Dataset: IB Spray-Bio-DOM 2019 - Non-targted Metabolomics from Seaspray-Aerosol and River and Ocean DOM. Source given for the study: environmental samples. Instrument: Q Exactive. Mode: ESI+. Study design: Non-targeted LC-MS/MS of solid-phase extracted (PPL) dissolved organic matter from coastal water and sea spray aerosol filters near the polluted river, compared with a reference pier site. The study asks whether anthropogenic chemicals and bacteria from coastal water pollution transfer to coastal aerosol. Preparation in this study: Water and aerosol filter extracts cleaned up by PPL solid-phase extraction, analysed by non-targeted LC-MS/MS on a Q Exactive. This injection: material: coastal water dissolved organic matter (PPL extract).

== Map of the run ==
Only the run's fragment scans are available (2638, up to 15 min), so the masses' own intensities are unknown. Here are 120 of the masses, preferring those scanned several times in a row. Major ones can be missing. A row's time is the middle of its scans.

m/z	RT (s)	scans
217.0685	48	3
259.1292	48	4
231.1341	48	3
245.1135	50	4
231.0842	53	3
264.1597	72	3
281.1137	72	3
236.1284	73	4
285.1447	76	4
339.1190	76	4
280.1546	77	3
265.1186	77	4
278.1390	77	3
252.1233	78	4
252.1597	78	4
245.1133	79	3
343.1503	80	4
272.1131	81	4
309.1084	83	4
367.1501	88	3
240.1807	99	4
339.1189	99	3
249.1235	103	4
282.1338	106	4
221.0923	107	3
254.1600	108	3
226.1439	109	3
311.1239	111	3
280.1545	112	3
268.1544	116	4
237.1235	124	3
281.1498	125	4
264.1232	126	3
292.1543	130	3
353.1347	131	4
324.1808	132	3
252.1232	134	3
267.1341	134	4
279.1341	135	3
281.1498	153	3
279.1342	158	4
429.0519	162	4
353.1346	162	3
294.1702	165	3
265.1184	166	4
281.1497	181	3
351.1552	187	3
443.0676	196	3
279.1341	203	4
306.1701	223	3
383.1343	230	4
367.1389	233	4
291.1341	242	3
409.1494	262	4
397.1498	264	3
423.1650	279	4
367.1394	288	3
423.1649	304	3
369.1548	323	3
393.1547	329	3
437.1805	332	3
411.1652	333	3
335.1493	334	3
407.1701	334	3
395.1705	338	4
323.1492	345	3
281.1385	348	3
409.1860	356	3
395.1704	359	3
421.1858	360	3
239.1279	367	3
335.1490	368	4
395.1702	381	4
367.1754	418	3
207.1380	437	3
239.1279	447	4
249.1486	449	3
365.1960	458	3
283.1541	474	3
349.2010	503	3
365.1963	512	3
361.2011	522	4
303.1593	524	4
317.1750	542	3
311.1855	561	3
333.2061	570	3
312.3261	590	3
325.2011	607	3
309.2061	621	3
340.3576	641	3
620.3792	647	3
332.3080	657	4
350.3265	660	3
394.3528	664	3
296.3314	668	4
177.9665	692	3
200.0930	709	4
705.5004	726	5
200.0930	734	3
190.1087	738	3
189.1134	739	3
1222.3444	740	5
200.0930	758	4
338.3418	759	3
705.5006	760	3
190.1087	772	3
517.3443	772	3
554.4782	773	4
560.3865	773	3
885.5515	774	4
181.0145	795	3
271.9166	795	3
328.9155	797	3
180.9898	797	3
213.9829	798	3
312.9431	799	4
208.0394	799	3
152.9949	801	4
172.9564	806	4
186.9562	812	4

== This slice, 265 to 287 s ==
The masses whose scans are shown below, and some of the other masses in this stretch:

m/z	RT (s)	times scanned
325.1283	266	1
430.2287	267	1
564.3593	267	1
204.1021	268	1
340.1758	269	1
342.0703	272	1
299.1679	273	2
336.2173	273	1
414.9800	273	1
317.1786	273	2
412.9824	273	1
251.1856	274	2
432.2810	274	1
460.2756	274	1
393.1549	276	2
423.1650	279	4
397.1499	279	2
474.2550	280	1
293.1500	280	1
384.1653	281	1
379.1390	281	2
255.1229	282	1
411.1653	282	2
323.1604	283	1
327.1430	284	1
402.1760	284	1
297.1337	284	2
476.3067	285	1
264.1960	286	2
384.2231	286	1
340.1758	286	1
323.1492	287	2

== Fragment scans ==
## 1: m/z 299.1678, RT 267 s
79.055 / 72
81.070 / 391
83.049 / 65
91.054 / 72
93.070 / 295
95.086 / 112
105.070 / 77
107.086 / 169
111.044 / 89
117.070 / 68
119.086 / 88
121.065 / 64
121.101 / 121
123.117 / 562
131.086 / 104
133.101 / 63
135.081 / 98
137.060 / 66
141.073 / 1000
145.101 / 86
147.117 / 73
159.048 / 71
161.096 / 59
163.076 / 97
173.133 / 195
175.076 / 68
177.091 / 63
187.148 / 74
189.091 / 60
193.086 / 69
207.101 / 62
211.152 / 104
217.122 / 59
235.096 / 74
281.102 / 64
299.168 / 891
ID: Tentative composition C16H27O3S+. This scan alone may not settle the call. (p = 0.74).
Assigned peaks: 299.168 = C16H27O3S+ (precursor) | 217.122 = C14H17O2+ | 211.152 = C13H23S+ (loss of C3H4O3) | 207.101 = C12H15O3+ | 193.086 = C11H13O3+ | 187.148 = C14H19+ | 177.091 = C11H13O2+ | 173.133 = C13H17+ | 163.076 = C10H11O2+ | 161.096 = C11H13O+ | 159.048 = C7H11O2S+ (loss of C9H16O) | 147.117 = C11H15+ (loss of C5H12O3S) | 145.101 = C11H13+ | 141.073 = C8H13S+ (loss of C8H14O3) | 137.060 = C8H9O2+ (loss of C8H18OS) | 135.081 = C9H11O+ (loss of C7H16O2S) | 133.101 = C10H13+ (loss of C6H14O3S) | 131.086 = C10H11+ | 123.117 = C9H15+ (loss of C7H12O3S) | 121.101 = C9H13+ (loss of C7H14O3S) | 121.065 = C8H9O+ (loss of C8H18O2S) | 119.086 = C9H11+ (loss of C7H16O3S) | 117.070 = C9H9+ | 111.044 = C6H7O2+ (loss of C10H20OS) | 107.086 = C8H11+ (loss of C8H16O3S) | 105.070 = C8H9+ (loss of C8H18O3S) | 95.086 = C7H11+ | 93.070 = C7H9+ | 91.054 = C7H7+ | 83.049 = C5H7O+ | 81.070 = C6H9+ | 79.055 = C6H7+

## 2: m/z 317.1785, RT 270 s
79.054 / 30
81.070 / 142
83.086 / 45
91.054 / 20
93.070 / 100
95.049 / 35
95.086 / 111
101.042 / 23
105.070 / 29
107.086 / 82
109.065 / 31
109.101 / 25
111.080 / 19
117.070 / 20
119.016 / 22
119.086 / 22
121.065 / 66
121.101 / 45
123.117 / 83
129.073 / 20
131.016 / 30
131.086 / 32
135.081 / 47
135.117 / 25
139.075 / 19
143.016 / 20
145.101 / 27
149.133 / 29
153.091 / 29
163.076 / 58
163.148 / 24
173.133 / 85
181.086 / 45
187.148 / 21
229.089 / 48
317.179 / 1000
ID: Tentative composition C16H29O4S+. Another ion of the same compound would help confirm this. (p = 0.65).
Assigned peaks: 317.179 = C16H29O4S+ (precursor) | 229.089 = C11H17O3S+ (loss of C5H12O) | 187.148 = C14H19+ | 181.086 = C10H13O3+ | 173.133 = C13H17+ | 163.148 = C12H19+ (loss of C4H10O4S) | 163.076 = C10H11O2+ | 153.091 = C9H13O2+ (loss of C7H16O2S) | 149.133 = C11H17+ (loss of C5H12O4S) | 145.101 = C11H13+ | 143.016 = C6H7O2S+ (loss of C10H22O2) | 139.075 = C8H11O2+ (loss of C8H18O2S) | 135.117 = C10H15+ (loss of C6H14O4S) | 135.081 = C9H11O+ | 131.086 = C10H11+ | 131.016 = C5H7O2S+ (loss of C11H22O2) | 129.073 = C7H13S+ (loss of C9H16O4) | 123.117 = C9H15+ (loss of C7H14O4S) | 121.101 = C9H13+ (loss of C7H16O4S) | 121.065 = C8H9O+ | 119.086 = C9H11+ | 119.016 = C4H7O2S+ (loss of C12H22O2) | 117.070 = C9H9+ | 111.080 = C7H11O+ | 109.101 = C8H13+ | 109.065 = C7H9O+ | 107.086 = C8H11+ | 105.070 = C8H9+ | 101.042 = C5H9S+ | 95.086 = C7H11+ | 95.049 = C6H7O+ | 93.070 = C7H9+ | 91.054 = C7H7+ | 83.086 = C6H11+ | 81.070 = C6H9+ | 79.054 = C6H7+

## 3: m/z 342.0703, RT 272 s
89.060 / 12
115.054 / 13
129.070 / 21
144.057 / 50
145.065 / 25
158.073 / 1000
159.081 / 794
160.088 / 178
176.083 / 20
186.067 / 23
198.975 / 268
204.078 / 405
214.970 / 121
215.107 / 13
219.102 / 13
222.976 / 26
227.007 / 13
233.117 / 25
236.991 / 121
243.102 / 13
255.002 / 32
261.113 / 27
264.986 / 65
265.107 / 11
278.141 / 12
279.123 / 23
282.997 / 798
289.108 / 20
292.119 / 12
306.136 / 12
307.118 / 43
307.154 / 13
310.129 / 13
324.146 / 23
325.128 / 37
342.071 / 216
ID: Tentative composition C15H21BrNO3+. (p = 0.65).
Assigned peaks: 342.071 = C15H21BrNO3+ (precursor) | 282.997 = C12H12BrO3+ (loss of C3H9N) | 264.986 = C12H10BrO2+ | 236.991 = C11H10BrO+ (loss of C4H11NO2) | 214.970 = C8H8BrO2+ (loss of C7H13NO) | 204.078 = C12H12O3+• | 198.975 = C8H8BrO+ (loss of C7H13NO2) | 160.088 = C11H12O+• | 159.081 = C11H11O+ (loss of C4H10BrNO2) | 158.073 = C11H10O+•

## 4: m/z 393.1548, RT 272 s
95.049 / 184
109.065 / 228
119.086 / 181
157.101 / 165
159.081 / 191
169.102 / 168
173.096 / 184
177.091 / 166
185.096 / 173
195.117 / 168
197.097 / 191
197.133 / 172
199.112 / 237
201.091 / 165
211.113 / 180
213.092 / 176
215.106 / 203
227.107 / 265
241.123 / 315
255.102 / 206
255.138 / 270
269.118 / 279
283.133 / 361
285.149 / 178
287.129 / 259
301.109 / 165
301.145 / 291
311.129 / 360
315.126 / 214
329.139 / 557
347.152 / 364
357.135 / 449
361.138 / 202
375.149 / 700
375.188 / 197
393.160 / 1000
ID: Mass differences fit 2 H2O to 357.135, CH2O2 + H2O to 329.139, C6H12O6 to 213.092. By mass alone: 169.102 C13H13+, 157.101 C12H13+, 119.086 C9H11+, 109.065 C7H9O+, 95.049 C6H7O+. No formula scored well. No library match.

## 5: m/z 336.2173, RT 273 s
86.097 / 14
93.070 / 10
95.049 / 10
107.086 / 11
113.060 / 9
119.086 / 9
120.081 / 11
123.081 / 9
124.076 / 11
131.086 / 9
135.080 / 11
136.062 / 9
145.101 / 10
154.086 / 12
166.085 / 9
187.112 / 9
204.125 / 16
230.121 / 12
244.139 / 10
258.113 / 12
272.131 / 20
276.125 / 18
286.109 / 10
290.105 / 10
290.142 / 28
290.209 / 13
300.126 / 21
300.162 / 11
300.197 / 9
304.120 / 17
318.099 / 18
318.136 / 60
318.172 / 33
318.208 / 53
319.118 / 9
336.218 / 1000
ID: Tentative composition C19H30NO4+. This scan alone may not settle the call.

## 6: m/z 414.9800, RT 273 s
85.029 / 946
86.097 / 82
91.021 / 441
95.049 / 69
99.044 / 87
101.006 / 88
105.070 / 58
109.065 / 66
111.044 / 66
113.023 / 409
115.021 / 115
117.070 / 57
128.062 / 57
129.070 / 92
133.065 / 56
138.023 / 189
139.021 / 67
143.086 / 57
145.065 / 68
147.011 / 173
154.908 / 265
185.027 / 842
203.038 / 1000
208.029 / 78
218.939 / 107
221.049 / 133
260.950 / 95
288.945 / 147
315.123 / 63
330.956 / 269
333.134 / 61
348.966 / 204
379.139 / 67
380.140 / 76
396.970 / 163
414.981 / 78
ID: Mass differences fit H2O to 396.970. By mass alone: 143.086 C11H11+, 129.070 C10H9+, 117.070 C9H9+, 113.023 C5H5O3+, 111.044 C6H7O2+, 109.065 C7H9O+, 105.070 C8H9+, 99.044 C5H7O2+, 95.049 C6H7O+, 86.097 C5H12N+, 85.029 C4H5O2+. No formula scored well. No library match.

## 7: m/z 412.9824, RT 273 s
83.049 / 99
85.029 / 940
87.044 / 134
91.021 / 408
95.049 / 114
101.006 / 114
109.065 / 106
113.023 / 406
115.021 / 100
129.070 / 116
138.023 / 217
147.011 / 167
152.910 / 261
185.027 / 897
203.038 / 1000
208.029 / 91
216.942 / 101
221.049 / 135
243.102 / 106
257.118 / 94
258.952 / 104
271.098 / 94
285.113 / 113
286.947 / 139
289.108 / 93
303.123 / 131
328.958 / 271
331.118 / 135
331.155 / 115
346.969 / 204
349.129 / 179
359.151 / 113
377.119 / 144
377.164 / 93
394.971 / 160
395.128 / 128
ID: Reads as metal adduct ion. (p = 0.55)

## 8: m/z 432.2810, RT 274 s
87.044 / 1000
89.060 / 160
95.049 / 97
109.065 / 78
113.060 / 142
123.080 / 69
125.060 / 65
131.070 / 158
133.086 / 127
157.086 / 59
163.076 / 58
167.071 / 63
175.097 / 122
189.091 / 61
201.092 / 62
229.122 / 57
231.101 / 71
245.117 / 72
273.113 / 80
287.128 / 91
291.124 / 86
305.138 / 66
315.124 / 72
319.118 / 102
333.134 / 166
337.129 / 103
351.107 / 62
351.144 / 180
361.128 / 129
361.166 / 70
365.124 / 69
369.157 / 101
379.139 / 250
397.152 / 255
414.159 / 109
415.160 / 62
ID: [M+NH4]+ of C18H38O10; probably Nonaethylene glycol, OCCOCCOCCOCCOCCOCCOCCOCCOCCO or a near isomer. (p = 0.76).
Assigned peaks: 231.101 = C14H15O3+ | 229.122 = C15H17O2+ | 201.092 = C13H13O2+ | 189.091 = C12H13O2+ | 175.097 = C8H15O4+ | 167.071 = C9H11O3+ | 163.076 = C10H11O2+ | 157.086 = C8H13O3+ | 133.086 = C6H13O3+ | 131.070 = C6H11O3+ | 125.060 = C7H9O2+ | 123.080 = C8H11O+ | 113.060 = C6H9O2+ | 109.065 = C7H9O+ | 95.049 = C6H7O+ | 89.060 = C4H9O2+ | 87.044 = C4H7O2+
Chance of each structure for C18H38O10 [M+NH4]+: 0.27 Nonaethylene glycol, OCCOCCOCCOCCOCCOCCOCCOCCOCCO | 0.73 other

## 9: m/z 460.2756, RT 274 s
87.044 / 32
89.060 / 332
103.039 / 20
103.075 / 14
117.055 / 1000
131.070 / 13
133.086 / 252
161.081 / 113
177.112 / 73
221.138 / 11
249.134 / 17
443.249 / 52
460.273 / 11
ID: Likely COC(=O)COCCOCCOCCOCCOCCOCCOCCOCCO (C19H38O11, [M+NH4]+). (p = 0.74).
Assigned peaks: 460.273 = C19H42NO11+ (precursor) | 443.249 = C19H39O11+ (loss of NH3) | 177.112 = C8H17O4+ (piece *CCOCCOCCOCCO) | 161.081 = C7H13O4+ | 133.086 = C6H13O3+ (piece *CCOCCOCCO) | 117.055 = C5H9O3+ | 89.060 = C4H9O2+ (piece *CCOCCO)
Chance of each structure for C19H38O11 [M+NH4]+: 0.74 COC(=O)COCCOCCOCCOCCOCCOCCOCCOCCO | 0.05 O=C(O)CCOCCOCCOCCOCCOCCOCCOCCOCCO | 0.21 other

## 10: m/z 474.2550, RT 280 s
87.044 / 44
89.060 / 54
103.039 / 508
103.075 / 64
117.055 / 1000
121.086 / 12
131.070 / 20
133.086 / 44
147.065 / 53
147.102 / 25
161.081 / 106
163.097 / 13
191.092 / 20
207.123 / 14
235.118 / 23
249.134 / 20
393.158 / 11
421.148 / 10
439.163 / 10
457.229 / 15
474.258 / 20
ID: Likely COC(=O)COCCOCCOCCOCCOCCOCCOCCOCC(=O)O (C19H36O12, [M+NH4]+). (p = 0.72). Likely class: Carboxylic acids and derivatives.
Assigned peaks: 474.258 = C19H40NO12+ (precursor) | 161.081 = C7H13O4+ (piece *CCOCCOCC(=O)OC) | 147.065 = C6H11O4+ | 133.086 = C6H13O3+ | 117.055 = C5H9O3+ (piece *CCOCC(=O)OC) | 103.075 = C5H11O2+ | 103.039 = C4H7O3+ | 89.060 = C4H9O2+ | 87.044 = C4H7O2+
Chance of each structure for C19H36O12 [M+NH4]+: 0.72 COC(=O)COCCOCCOCCOCCOCCOCCOCCOCC(=O)O | 0.28 other

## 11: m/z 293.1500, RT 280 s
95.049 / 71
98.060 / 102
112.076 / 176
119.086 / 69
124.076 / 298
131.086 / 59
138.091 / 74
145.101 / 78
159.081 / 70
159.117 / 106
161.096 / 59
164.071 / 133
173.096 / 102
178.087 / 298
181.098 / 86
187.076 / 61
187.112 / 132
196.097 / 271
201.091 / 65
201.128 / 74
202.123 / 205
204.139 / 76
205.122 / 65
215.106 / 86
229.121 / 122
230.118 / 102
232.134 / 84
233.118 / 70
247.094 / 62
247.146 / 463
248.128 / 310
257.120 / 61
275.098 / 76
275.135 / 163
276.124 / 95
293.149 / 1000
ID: Ion C15H21N2O4+, likely [M+H]+ of C15H20N2O4; structure open. (p = 0.72).
Assigned peaks: 293.149 = C15H21N2O4+ (precursor) | 276.124 = C15H18NO4+ (loss of NH3) | 248.128 = C14H18NO3+ (loss of CH3NO) | 232.134 = C14H18NO2+ (loss of CH3NO2) | 230.118 = C14H16NO2+ (loss of CH5NO2) | 215.106 = C14H15O2+ (loss of CH6N2O2) | 205.122 = C13H17O2+ (loss of C2H4N2O2) | 204.139 = C13H18NO+ (loss of C2H3NO3) | 202.123 = C13H16NO+ (loss of C2H5NO3) | 201.128 = C14H17O+ (loss of CH4N2O3) | 201.091 = C13H13O2+ (loss of C2H8N2O2) | 196.097 = C10H14NO3+ (loss of C5H7NO) | 187.112 = C13H15O+ (loss of C2H6N2O3) | 187.076 = C12H11O2+ (loss of C3H10N2O2) | 181.098 = C9H13N2O2+ (loss of C6H8O2) | 178.087 = C10H12NO2+ (loss of C5H9NO2) | 173.096 = C12H13O+ (loss of C3H8N2O3) | 164.071 = C9H10NO2+ (loss of C6H11NO2) | 161.096 = C11H13O+ (loss of C4H8N2O3) | 159.117 = C12H15+ (loss of C3H6N2O4) | 159.081 = C11H11O+ (loss of C4H10N2O3) | 145.101 = C11H13+ (loss of C4H8N2O4) | 138.091 = C8H12NO+ (loss of C7H9NO3) | 131.086 = C10H11+ (loss of C5H10N2O4) | 124.076 = C7H10NO+ (loss of C8H11NO3) | 119.086 = C9H11+ (loss of C6H10N2O4) | 112.076 = C6H10NO+ (loss of C9H11NO3) | 98.060 = C5H8NO+ (loss of C10H13NO3) | 95.049 = C6H7O+ (loss of C9H14N2O3)

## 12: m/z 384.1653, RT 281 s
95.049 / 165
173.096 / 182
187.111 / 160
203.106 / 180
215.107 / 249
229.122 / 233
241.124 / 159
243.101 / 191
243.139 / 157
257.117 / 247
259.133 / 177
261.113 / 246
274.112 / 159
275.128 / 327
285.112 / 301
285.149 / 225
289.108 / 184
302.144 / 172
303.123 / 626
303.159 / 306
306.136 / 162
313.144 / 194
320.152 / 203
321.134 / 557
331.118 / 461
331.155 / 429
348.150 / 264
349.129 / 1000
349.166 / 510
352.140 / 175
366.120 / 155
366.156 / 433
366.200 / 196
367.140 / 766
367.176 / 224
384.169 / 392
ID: Ion C18H26NO8+, likely [M+NH4]+ of C18H22O8; structure open. (p = 0.95).
Assigned peaks: 384.169 = C18H26NO8+ (precursor) | 367.140 = C18H23O8+ (loss of NH3) | 352.140 = C17H22NO7+ (loss of CH4O) | 349.129 = C18H21O7+ (loss of H2O + NH3) | 331.118 = C18H19O6+ (loss of 2 H2O + NH3) | 321.134 = C17H21O6+ (loss of CH5NO2) | 303.123 = C17H19O5+ | 289.108 = C16H17O5+ | 285.112 = C17H17O4+ | 275.128 = C16H19O4+ (loss of C2H7NO4) | 261.113 = C15H17O4+ (loss of C3H9NO4) | 259.133 = C16H19O3+ (loss of C2H7NO5) | 257.117 = C16H17O3+ | 243.139 = C16H19O2+ (loss of C2H7NO6) | 243.101 = C15H15O3+ | 229.122 = C15H17O2+ (loss of C3H9NO6) | 215.107 = C14H15O2+ (loss of C4H11NO6) | 203.106 = C13H15O2+ (loss of C5H11NO6) | 187.111 = C13H15O+ (loss of C5H11NO7) | 173.096 = C12H13O+ | 95.049 = C6H7O+

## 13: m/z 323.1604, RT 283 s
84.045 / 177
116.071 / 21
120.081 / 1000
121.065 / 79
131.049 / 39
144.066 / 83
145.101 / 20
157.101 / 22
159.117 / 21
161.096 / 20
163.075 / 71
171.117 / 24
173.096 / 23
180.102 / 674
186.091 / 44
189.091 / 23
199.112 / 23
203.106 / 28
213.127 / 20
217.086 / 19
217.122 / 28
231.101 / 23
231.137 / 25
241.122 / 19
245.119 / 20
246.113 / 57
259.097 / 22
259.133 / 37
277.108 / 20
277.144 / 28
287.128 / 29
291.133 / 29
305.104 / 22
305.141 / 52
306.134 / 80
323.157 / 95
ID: Ion C16H23N2O5+, likely [M+H]+ of C16H22N2O5; structure open. (p = 0.98). Likely class: Carboxylic acids and derivatives.
Assigned peaks: 323.157 = C16H23N2O5+ (precursor) | 306.134 = C16H20NO5+ (loss of NH3) | 246.113 = C14H16NO3+ (loss of C2H7NO2) | 186.091 = C12H12NO+ (loss of C4H11NO4) | 180.102 = C10H14NO2+ (loss of C6H9NO3) | 163.075 = C10H11O2+ (loss of C6H12N2O3) | 144.066 = C6H10NO3+ (loss of C10H13NO2) | 121.065 = C8H9O+ | 120.081 = C8H10N+ | 84.045 = C4H6NO+
Chance of each structure for C16H22N2O5 [M+H]+: 0.19 COC(=O)C(N)CCC(=O)NC(Cc1ccccc1)C(=O)OC (in silico) | 0.81 other

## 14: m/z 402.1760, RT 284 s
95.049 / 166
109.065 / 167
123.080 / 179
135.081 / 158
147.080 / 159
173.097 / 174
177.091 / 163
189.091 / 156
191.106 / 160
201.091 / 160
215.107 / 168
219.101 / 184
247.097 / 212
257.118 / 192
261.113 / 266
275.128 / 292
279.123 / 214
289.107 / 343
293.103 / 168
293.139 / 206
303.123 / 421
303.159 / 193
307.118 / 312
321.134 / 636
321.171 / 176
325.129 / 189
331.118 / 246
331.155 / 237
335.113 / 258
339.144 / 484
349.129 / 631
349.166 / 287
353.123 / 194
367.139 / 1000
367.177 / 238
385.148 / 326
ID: Ion C18H28NO9+, likely [M+NH4]+ of C18H24O9; structure open. (p = 0.95).
Assigned peaks: 367.139 = C18H23O8+ (loss of H2O + NH3) | 353.123 = C17H21O8+ | 349.129 = C18H21O7+ (loss of 2 H2O + NH3) | 339.144 = C17H23O7+ (loss of CH5NO2) | 335.113 = C17H19O7+ | 331.118 = C18H19O6+ | 325.129 = C16H21O7+ (loss of C2H7NO2) | 321.134 = C17H21O6+ | 307.118 = C16H19O6+ | 303.123 = C17H19O5+ | 293.139 = C16H21O5+ (loss of C2H7NO4) | 293.103 = C15H17O6+ | 289.107 = C16H17O5+ | 279.123 = C15H19O5+ (loss of C3H9NO4) | 275.128 = C16H19O4+ | 261.113 = C15H17O4+ | 257.118 = C16H17O3+ | 219.101 = C13H15O3+ (loss of C5H13NO6) | 215.107 = C14H15O2+ | 201.091 = C13H13O2+ | 191.106 = C12H15O2+ | 189.091 = C12H13O2+ | 177.091 = C11H13O2+ | 173.097 = C12H13O+ | 147.080 = C10H11O+ | 135.081 = C9H11O+ | 123.080 = C8H11O+ | 109.065 = C7H9O+ | 95.049 = C6H7O+

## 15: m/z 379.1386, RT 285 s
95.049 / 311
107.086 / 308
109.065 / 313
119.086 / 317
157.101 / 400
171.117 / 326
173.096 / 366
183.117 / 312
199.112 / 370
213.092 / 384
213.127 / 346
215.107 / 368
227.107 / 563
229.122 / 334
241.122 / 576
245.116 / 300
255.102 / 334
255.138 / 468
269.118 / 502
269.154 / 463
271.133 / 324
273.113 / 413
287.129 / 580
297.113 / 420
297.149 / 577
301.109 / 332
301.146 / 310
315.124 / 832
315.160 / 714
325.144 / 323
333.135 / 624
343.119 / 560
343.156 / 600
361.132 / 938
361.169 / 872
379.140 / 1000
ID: Composition C19H23O8+; not identified further. (p = 0.98).
Assigned peaks: 379.140 = C19H23O8+ (precursor) | 315.124 = C18H19O5+ (loss of CH2O2 + H2O) | 297.113 = C18H17O4+ | 273.113 = C16H17O4+ (loss of C3H6O4) | 271.133 = C17H19O3+ (loss of C2H4O5) | 269.118 = C17H17O3+ (loss of C2H6O5) | 255.138 = C17H19O2+ (loss of C2H4O6) | 255.102 = C16H15O3+ (loss of C3H8O5) | 241.122 = C16H17O2+ (loss of C3H6O6) | 229.122 = C15H17O2+ (loss of C4H6O6) | 227.107 = C15H15O2+ (loss of C4H8O6) | 215.107 = C14H15O2+ (loss of C5H8O6) | 213.127 = C15H17O+ (loss of C4H6O7) | 213.092 = C14H13O2+ (loss of C5H10O6) | 199.112 = C14H15O+ (loss of C5H8O7) | 183.117 = C14H15+ (loss of C5H8O8) | 173.096 = C12H13O+ | 171.117 = C13H15+ | 157.101 = C12H13+ | 119.086 = C9H11+ | 109.065 = C7H9O+ | 107.086 = C8H11+ | 95.049 = C6H7O+

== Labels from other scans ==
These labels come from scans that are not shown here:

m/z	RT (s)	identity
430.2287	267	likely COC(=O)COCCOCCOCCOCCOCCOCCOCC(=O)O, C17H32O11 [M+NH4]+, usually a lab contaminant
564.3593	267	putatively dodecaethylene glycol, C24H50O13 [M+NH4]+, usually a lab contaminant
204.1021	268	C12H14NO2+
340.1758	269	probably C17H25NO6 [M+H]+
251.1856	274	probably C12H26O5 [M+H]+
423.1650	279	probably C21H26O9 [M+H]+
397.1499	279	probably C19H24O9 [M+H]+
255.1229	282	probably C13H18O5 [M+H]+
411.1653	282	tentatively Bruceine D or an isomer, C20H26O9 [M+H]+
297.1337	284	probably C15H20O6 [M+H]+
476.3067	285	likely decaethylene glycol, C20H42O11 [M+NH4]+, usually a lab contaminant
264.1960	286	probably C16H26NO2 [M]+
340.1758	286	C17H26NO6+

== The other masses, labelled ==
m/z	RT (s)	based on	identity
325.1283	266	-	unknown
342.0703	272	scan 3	tentatively C15H21BrNO3+
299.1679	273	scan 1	tentatively C16H27O3S+
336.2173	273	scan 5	tentatively C19H30NO4+
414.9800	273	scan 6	unknown
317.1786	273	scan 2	tentatively C16H29O4S+
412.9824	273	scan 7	probably a metal adduct ion
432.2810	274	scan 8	likely Nonaethylene glycol or an isomer, C18H38O10 [M+NH4]+, usually a lab contaminant
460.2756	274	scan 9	likely COC(=O)COCCOCCOCCOCCOCCOCCOCCOCCO, C19H38O11 [M+NH4]+, usually a lab contaminant
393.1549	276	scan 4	unknown
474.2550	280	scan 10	likely COC(=O)COCCOCCOCCOCCOCCOCCOCCOCC(=O)O, C19H36O12 [M+NH4]+, usually a lab contaminant
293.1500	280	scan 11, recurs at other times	probably C15H20N2O4 [M+H]+ (perhaps background, or a peak's tail)
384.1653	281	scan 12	probably C18H22O8 [M+NH4]+
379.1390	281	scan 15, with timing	probably [M+H-H2O]+ of the molecule that gives 397.1499 (C19H24O9)
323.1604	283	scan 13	probably C16H22N2O5 [M+H]+
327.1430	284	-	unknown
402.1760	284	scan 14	probably C18H24O9 [M+NH4]+
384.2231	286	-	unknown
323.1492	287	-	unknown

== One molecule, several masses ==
- At 279 s, 2 masses probably come from one molecule, C19H24O9: 397.1499 [M+H]+ and 379.1390 [M+H-H2O]+.